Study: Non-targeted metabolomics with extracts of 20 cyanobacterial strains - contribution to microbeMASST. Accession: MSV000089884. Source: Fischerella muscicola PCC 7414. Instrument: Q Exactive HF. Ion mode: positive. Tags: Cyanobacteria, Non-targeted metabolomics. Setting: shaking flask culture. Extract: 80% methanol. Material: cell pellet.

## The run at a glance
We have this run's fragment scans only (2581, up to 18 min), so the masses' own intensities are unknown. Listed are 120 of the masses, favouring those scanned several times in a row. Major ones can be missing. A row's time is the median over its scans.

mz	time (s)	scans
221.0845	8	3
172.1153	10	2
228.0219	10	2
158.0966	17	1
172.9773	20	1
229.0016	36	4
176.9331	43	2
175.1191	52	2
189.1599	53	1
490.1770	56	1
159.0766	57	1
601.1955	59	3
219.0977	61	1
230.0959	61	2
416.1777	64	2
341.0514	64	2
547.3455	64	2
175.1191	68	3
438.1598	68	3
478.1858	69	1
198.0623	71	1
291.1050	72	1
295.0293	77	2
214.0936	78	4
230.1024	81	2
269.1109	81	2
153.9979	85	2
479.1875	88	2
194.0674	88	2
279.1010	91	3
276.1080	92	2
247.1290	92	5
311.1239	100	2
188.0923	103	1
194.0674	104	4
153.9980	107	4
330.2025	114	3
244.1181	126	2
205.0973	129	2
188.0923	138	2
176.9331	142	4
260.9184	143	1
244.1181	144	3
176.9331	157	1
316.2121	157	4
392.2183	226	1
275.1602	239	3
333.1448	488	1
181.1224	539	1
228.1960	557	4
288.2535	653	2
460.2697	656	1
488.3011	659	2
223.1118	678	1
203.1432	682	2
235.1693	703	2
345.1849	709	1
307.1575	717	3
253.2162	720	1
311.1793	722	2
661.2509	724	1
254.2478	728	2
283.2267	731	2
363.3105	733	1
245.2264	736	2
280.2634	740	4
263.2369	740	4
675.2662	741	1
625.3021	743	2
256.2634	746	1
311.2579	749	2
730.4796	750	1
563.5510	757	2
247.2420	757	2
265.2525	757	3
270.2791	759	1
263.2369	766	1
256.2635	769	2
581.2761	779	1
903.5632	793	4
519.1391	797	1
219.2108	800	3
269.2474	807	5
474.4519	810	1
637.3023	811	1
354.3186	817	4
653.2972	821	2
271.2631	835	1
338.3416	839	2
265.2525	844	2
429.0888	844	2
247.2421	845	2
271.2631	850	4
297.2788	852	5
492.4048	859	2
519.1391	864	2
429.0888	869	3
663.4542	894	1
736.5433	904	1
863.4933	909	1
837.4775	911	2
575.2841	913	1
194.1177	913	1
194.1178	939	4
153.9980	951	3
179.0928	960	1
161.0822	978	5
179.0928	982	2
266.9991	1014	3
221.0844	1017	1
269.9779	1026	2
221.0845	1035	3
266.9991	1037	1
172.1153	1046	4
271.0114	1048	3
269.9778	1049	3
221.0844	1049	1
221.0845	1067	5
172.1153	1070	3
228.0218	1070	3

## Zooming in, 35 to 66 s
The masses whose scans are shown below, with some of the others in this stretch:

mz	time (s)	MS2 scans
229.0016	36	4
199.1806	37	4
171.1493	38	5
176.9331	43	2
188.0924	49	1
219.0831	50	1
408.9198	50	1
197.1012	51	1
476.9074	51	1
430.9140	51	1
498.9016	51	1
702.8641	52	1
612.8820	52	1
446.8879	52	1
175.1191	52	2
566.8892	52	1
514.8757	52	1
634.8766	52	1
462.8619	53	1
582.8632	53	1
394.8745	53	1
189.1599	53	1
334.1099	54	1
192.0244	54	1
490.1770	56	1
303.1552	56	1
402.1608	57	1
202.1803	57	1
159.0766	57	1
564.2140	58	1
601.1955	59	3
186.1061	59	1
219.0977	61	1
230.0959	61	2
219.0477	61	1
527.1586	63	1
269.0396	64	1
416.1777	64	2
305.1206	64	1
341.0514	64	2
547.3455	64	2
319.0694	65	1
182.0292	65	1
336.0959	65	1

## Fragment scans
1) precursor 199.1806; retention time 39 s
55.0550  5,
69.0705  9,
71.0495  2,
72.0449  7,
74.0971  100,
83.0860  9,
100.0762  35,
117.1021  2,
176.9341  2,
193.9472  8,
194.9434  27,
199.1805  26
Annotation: Likely formula C11H22N2O ([M+H]+, ion C11H23N2O+). (p = 0.94). Class: Organic carbonic acids and derivatives.
Ranked candidates for C11H22N2O [M+H]+: 0.20 3-cyclohexyl-1,1-diethylurea, CCN(CC)C(=O)NC1CCCCC1 | 0.80 other

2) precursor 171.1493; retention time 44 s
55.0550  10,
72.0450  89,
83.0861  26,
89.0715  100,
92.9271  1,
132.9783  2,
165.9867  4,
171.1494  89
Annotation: Likely formula C9H18N2O ([M+H]+, ion C9H19N2O+). (p = 0.90).
Ranked candidates for C9H18N2O [M+H]+: 0.28 3-Cyclohexyl-1,1-dimethylurea, CN(C)C(=O)NC1CCCCC1 | 0.72 other

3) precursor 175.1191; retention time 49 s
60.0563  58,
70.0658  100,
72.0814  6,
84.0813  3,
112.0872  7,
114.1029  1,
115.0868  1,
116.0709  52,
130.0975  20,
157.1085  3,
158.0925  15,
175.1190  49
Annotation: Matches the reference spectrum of Arginine. Formula C6H14N4O2, ion [M+H]+, structure O=C(O)C(N)CCCNC(=N)N. Class: Carboxylic acids and derivatives.

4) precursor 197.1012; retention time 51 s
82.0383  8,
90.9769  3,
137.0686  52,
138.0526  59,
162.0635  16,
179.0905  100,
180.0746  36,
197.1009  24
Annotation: Elutes with scan 3, and together they fit one molecule, C6H14N4O2, as [M+H]+ there and [M+Na]+ here. Neutral formula C6H14N4O2 ([M+Na]+); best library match Arginine, SMILES N=C(N)NCCCC(N)C(=O)O. Belongs to Organic acids and derivatives / Carboxylic acids and derivatives.

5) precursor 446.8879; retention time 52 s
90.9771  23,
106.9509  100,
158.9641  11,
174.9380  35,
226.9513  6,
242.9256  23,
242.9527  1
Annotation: Reads as inorganic or metal-containing ion. (p = 0.80)

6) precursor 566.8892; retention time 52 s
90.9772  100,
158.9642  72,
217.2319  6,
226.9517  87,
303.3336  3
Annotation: Reads as salt cluster ion. (p = 0.80)

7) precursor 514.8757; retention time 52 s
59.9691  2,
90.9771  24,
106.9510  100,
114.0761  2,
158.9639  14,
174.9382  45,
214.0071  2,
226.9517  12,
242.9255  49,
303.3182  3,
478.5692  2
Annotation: Reads as inorganic or metal-containing ion. (p = 0.80)

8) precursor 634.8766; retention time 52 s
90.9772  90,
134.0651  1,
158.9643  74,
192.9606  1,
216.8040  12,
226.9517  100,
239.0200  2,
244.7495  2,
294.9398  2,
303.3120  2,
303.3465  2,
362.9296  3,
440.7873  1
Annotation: Reads as salt cluster ion. (p = 0.80)

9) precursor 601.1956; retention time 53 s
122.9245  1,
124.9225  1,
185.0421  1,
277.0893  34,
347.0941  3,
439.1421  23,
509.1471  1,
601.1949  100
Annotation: Neutral losses: C12H20O10 to 277.0893. [M+Na]+ of C21H38O18; a weak lead is OCC(O)COC1OC(CO)C(O)C(OC2OC(CO)C(OC3OC(CO)C(O)C(O)C3O)C(O)C2O)C1O or something close to it. (p = 0.51) Class: Glycerolipids.

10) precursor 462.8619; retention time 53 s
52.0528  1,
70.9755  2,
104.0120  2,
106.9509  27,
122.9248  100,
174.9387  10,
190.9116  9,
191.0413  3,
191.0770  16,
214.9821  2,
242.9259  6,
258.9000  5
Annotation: Reads as inorganic or metal-containing ion. (p = 0.80)

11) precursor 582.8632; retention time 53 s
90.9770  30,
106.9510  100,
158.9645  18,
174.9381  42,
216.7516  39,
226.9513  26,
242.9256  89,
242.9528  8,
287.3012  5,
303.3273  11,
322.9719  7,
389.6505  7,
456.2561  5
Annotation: Reads as inorganic or metal-containing ion. (p = 0.80)

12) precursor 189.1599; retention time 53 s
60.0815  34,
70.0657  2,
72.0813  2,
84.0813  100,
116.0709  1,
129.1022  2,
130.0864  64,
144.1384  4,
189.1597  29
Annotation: Ion formula C9H21N2O2+; adduct and structure open. (p = 1.00) Class: Carboxylic acids and derivatives.

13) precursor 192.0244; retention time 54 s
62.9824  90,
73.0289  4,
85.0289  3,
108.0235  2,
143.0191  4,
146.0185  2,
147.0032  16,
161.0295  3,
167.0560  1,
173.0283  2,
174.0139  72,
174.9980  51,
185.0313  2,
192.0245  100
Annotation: Neutral losses: NH3 to 174.9980, H2O to 174.0139, CH3NO to 147.0032, C5H7NO3 to 62.9824. No formula scored well. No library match.

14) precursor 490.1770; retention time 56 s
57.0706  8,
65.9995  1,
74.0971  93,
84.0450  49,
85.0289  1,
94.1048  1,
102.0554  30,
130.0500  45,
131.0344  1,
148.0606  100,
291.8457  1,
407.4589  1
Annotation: Low-mass fragments fit 130.0500 C5H8NO3+, 102.0554 C4H8NO2+, 84.0450 C4H6NO+, 74.0971 C4H12N+, 57.0706 C4H9+. Tentative formulas, best first: C17H32NO15+, score 0.89. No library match.

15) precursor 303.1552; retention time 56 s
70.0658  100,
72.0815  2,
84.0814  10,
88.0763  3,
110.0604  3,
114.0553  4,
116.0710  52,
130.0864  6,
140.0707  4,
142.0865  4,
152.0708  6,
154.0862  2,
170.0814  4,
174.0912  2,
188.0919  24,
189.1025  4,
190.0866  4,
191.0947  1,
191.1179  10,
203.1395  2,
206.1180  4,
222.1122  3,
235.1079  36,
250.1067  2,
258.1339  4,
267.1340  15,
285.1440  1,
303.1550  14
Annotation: Likely formula C13H22N2O6 ([M+H]+, ion C13H23N2O6+). (p = 0.78).
Ranked candidates for C13H22N2O6 [M+H]+: 0.48 Mycosporine-ornithine, COC1=C(NCCCC(N)C(=O)O)CC(O)(CO)CC1=O | 0.12 Mycosporine glutaminol, COC1=C(NC(CO)CCC(N)=O)CC(O)(CO)CC1=O | 0.40 other

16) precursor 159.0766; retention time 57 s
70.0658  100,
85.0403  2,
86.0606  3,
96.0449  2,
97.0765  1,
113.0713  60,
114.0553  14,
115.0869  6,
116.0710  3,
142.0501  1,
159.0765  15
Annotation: Likely formula C6H10N2O3 ([M+H]+, ion C6H11N2O3+). (p = 0.86). Class: Carboxylic acids and derivatives.
Ranked candidates for C6H10N2O3 [M+H]+: 0.09 NC(CCCN=C=O)C(=O)O (in silico) | 0.07 2-oxo-1,3-diazepane-4-carboxylic acid, O=C1NCCCC(C(=O)O)N1 | 0.84 other

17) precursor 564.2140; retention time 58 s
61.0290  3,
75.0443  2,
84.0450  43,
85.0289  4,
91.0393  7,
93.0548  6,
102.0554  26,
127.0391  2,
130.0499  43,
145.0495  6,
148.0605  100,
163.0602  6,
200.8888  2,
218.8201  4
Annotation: Low-mass fragments fit 130.0499 C5H8NO3+, 102.0554 C4H8NO2+, 93.0548 C3H9O3+, 91.0393 C3H7O3+, 84.0450 C4H6NO+. No formula scored well. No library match.

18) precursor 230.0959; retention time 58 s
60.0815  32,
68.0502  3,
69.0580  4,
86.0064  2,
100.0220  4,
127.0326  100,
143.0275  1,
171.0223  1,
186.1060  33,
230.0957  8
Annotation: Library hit: Ergothioneine; C9H16N3O2S; [M]+; C[N+](C)(C)C(Cc1c[nH]c(=S)[nH]1)C(=O)O. Compound class: Carboxylic acids and derivatives.

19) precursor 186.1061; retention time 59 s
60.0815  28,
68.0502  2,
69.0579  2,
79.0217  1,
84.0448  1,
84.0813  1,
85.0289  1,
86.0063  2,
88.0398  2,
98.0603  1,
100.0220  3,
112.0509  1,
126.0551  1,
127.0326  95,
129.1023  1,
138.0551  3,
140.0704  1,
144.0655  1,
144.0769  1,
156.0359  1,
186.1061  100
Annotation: Ion formula C8H16N3S+; adduct and structure open. Possibly formed in the source. (p = 1.00)

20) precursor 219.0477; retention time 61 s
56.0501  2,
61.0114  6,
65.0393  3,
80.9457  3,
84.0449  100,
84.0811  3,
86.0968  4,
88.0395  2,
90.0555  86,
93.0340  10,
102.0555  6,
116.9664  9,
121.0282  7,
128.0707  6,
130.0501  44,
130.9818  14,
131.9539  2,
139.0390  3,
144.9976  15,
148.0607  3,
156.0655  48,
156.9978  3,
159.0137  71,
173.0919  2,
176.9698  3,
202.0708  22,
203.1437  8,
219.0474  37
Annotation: Tentative composition C6H12NaO7+. The call may need more than this one scan. Some main peaks are unassigned, so the spectrum may be mixed.

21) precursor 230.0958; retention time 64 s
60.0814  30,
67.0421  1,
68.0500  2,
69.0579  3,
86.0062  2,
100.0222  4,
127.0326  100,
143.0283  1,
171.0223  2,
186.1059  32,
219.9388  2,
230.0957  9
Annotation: Level 2: Ergothioneine | C9H16N3O2S | [M]+ | C[N+](C)(C)C(Cc1c[nH]c(=S)[nH]1)C(=O)O. (Carboxylic acids and derivatives)

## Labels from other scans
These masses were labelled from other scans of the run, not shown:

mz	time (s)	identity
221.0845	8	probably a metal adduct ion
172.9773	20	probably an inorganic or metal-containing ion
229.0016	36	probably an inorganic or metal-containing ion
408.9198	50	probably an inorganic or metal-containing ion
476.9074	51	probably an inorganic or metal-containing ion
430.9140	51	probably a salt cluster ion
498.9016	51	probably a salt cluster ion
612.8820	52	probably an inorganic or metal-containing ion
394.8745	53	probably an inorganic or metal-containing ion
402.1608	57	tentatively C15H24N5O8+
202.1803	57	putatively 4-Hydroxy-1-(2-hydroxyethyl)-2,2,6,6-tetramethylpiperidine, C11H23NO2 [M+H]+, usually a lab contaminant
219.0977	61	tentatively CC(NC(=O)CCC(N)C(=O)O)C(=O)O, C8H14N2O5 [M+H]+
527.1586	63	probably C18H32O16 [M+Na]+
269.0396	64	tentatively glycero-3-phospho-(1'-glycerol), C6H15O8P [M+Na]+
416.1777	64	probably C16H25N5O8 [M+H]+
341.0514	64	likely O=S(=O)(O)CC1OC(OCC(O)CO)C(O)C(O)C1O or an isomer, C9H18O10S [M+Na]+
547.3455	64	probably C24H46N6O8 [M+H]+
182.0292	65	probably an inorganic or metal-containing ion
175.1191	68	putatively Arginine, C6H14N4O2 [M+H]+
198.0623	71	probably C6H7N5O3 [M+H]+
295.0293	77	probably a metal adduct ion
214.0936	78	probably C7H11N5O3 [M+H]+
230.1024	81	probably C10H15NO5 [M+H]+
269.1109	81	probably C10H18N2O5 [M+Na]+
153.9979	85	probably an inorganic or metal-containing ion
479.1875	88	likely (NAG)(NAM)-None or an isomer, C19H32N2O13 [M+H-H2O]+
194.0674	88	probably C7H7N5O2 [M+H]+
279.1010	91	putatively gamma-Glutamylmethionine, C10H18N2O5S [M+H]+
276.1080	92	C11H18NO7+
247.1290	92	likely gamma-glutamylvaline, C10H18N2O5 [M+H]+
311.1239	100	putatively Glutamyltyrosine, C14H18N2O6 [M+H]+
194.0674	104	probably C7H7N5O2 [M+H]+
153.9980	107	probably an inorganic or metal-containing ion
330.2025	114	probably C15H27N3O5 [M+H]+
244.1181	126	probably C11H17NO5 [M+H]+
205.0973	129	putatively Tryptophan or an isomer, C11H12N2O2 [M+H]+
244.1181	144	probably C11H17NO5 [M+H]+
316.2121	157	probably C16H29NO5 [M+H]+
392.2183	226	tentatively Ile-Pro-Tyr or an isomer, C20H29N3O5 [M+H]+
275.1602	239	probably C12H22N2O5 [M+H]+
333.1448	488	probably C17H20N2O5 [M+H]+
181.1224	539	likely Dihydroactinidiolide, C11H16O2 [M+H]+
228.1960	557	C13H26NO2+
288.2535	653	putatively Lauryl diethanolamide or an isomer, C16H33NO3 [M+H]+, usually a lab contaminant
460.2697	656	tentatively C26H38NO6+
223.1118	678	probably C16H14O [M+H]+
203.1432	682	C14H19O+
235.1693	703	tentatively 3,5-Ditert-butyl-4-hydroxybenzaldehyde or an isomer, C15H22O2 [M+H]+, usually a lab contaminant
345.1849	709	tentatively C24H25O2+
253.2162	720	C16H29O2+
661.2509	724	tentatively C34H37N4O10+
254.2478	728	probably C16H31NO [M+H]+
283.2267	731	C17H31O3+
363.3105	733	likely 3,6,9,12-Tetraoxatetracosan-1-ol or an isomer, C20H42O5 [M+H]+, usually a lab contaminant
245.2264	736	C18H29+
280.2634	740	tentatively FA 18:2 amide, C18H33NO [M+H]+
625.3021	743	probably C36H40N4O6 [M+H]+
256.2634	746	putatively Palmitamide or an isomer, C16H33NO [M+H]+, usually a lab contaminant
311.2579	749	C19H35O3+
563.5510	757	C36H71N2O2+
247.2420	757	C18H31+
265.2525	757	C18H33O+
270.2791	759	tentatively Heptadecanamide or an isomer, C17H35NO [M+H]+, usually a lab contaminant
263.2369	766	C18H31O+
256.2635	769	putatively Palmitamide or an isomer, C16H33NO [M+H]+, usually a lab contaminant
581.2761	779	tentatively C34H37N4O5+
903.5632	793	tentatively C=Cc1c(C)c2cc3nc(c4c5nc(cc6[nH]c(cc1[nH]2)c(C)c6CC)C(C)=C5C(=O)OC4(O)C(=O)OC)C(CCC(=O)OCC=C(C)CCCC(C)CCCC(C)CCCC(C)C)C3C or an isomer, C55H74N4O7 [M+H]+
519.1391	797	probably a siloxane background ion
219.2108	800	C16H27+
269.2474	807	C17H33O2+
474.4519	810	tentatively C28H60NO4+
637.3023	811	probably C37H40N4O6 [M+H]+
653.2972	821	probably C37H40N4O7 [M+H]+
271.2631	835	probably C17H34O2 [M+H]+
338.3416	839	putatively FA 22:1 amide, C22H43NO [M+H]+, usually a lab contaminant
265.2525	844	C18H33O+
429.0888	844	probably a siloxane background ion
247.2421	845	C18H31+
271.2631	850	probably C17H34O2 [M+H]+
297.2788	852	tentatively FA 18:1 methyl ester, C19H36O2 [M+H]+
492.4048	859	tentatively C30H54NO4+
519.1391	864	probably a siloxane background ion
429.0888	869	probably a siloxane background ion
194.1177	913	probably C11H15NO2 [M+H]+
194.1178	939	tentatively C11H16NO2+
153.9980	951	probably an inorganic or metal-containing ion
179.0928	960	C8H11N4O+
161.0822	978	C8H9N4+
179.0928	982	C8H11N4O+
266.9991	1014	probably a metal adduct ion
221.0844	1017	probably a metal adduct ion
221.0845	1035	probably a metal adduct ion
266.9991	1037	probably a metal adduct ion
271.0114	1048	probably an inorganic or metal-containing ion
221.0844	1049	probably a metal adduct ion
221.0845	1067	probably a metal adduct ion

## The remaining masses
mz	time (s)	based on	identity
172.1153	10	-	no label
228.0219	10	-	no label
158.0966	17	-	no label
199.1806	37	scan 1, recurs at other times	probably C11H22N2O [M+H]+ (perhaps background, or a peak's tail)
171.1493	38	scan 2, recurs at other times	probably C9H18N2O [M+H]+ (perhaps background, or a peak's tail)
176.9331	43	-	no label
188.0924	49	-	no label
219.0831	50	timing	probably [M+2Na-H]+ of the molecule that gives 175.1191 (putatively Arginine)
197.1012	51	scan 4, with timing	probably [M+Na]+ of the molecule that gives 175.1191 (putatively Arginine)
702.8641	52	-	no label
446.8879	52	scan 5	probably an inorganic or metal-containing ion
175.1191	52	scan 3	putatively Arginine, C6H14N4O2 [M+H]+
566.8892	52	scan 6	probably a salt cluster ion
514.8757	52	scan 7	probably an inorganic or metal-containing ion
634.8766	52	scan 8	probably a salt cluster ion
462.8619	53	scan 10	probably an inorganic or metal-containing ion
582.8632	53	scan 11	probably an inorganic or metal-containing ion
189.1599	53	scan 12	C9H21N2O2+
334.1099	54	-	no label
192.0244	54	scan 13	no label
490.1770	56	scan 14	no label
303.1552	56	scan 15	probably C13H22N2O6 [M+H]+
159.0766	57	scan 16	probably C6H10N2O3 [M+H]+
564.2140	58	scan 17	no label
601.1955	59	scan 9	tentatively OCC(O)COC1OC(CO)C(O)C(OC2OC(CO)C(OC3OC(CO)C(O)C(O)C3O)C(O)C2O)C1O or an isomer, C21H38O18 [M+Na]+
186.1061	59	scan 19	C8H16N3S+
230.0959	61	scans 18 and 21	putatively Ergothioneine, C9H16N3O2S [M]+
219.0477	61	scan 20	tentatively C6H12NaO7+ (the spectrum may be mixed)
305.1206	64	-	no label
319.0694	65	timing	probably [M+H]+ of the molecule that gives 341.0514 (likely O=S(=O)(O)CC1OC(OCC(O)CO)C(O)C(O)C1O or an isomer)
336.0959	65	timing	probably [M+NH4]+ of the molecule that gives 341.0514 (likely O=S(=O)(O)CC1OC(OCC(O)CO)C(O)C(O)C1O or an isomer)
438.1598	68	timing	probably [M+Na]+ of the molecule that gives 416.1777 (C16H25N5O8)
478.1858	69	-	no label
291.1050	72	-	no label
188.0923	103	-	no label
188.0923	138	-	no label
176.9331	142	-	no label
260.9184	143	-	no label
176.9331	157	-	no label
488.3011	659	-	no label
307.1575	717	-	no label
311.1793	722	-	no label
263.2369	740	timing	probably [M+H-NH3]+ of the molecule that gives 280.2634 (tentatively FA 18:2 amide)
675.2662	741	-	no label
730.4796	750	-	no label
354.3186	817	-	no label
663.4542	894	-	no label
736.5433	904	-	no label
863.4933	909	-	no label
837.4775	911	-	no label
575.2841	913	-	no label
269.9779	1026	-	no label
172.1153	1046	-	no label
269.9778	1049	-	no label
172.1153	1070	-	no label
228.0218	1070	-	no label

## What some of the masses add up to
- At 52 s, 3 masses probably come from one molecule, putatively Arginine (C6H14N4O2): 175.1191 [M+H]+, 197.1012 [M+Na]+ and 219.0831 [M+2Na-H]+.
- At 64 s, 2 masses probably come from one molecule, C16H25N5O8: 416.1777 [M+H]+ and 438.1598 [M+Na]+.
- At 64 s, 3 masses probably come from one molecule, likely O=S(=O)(O)CC1OC(OCC(O)CO)C(O)C(O)C1O or an isomer (C9H18O10S): 341.0514 [M+Na]+, 319.0694 [M+H]+ and 336.0959 [M+NH4]+.
- At 740 s, 2 masses probably come from one molecule, tentatively FA 18:2 amide (C18H33NO): 280.2634 [M+H]+ and 263.2369 [M+H-NH3]+.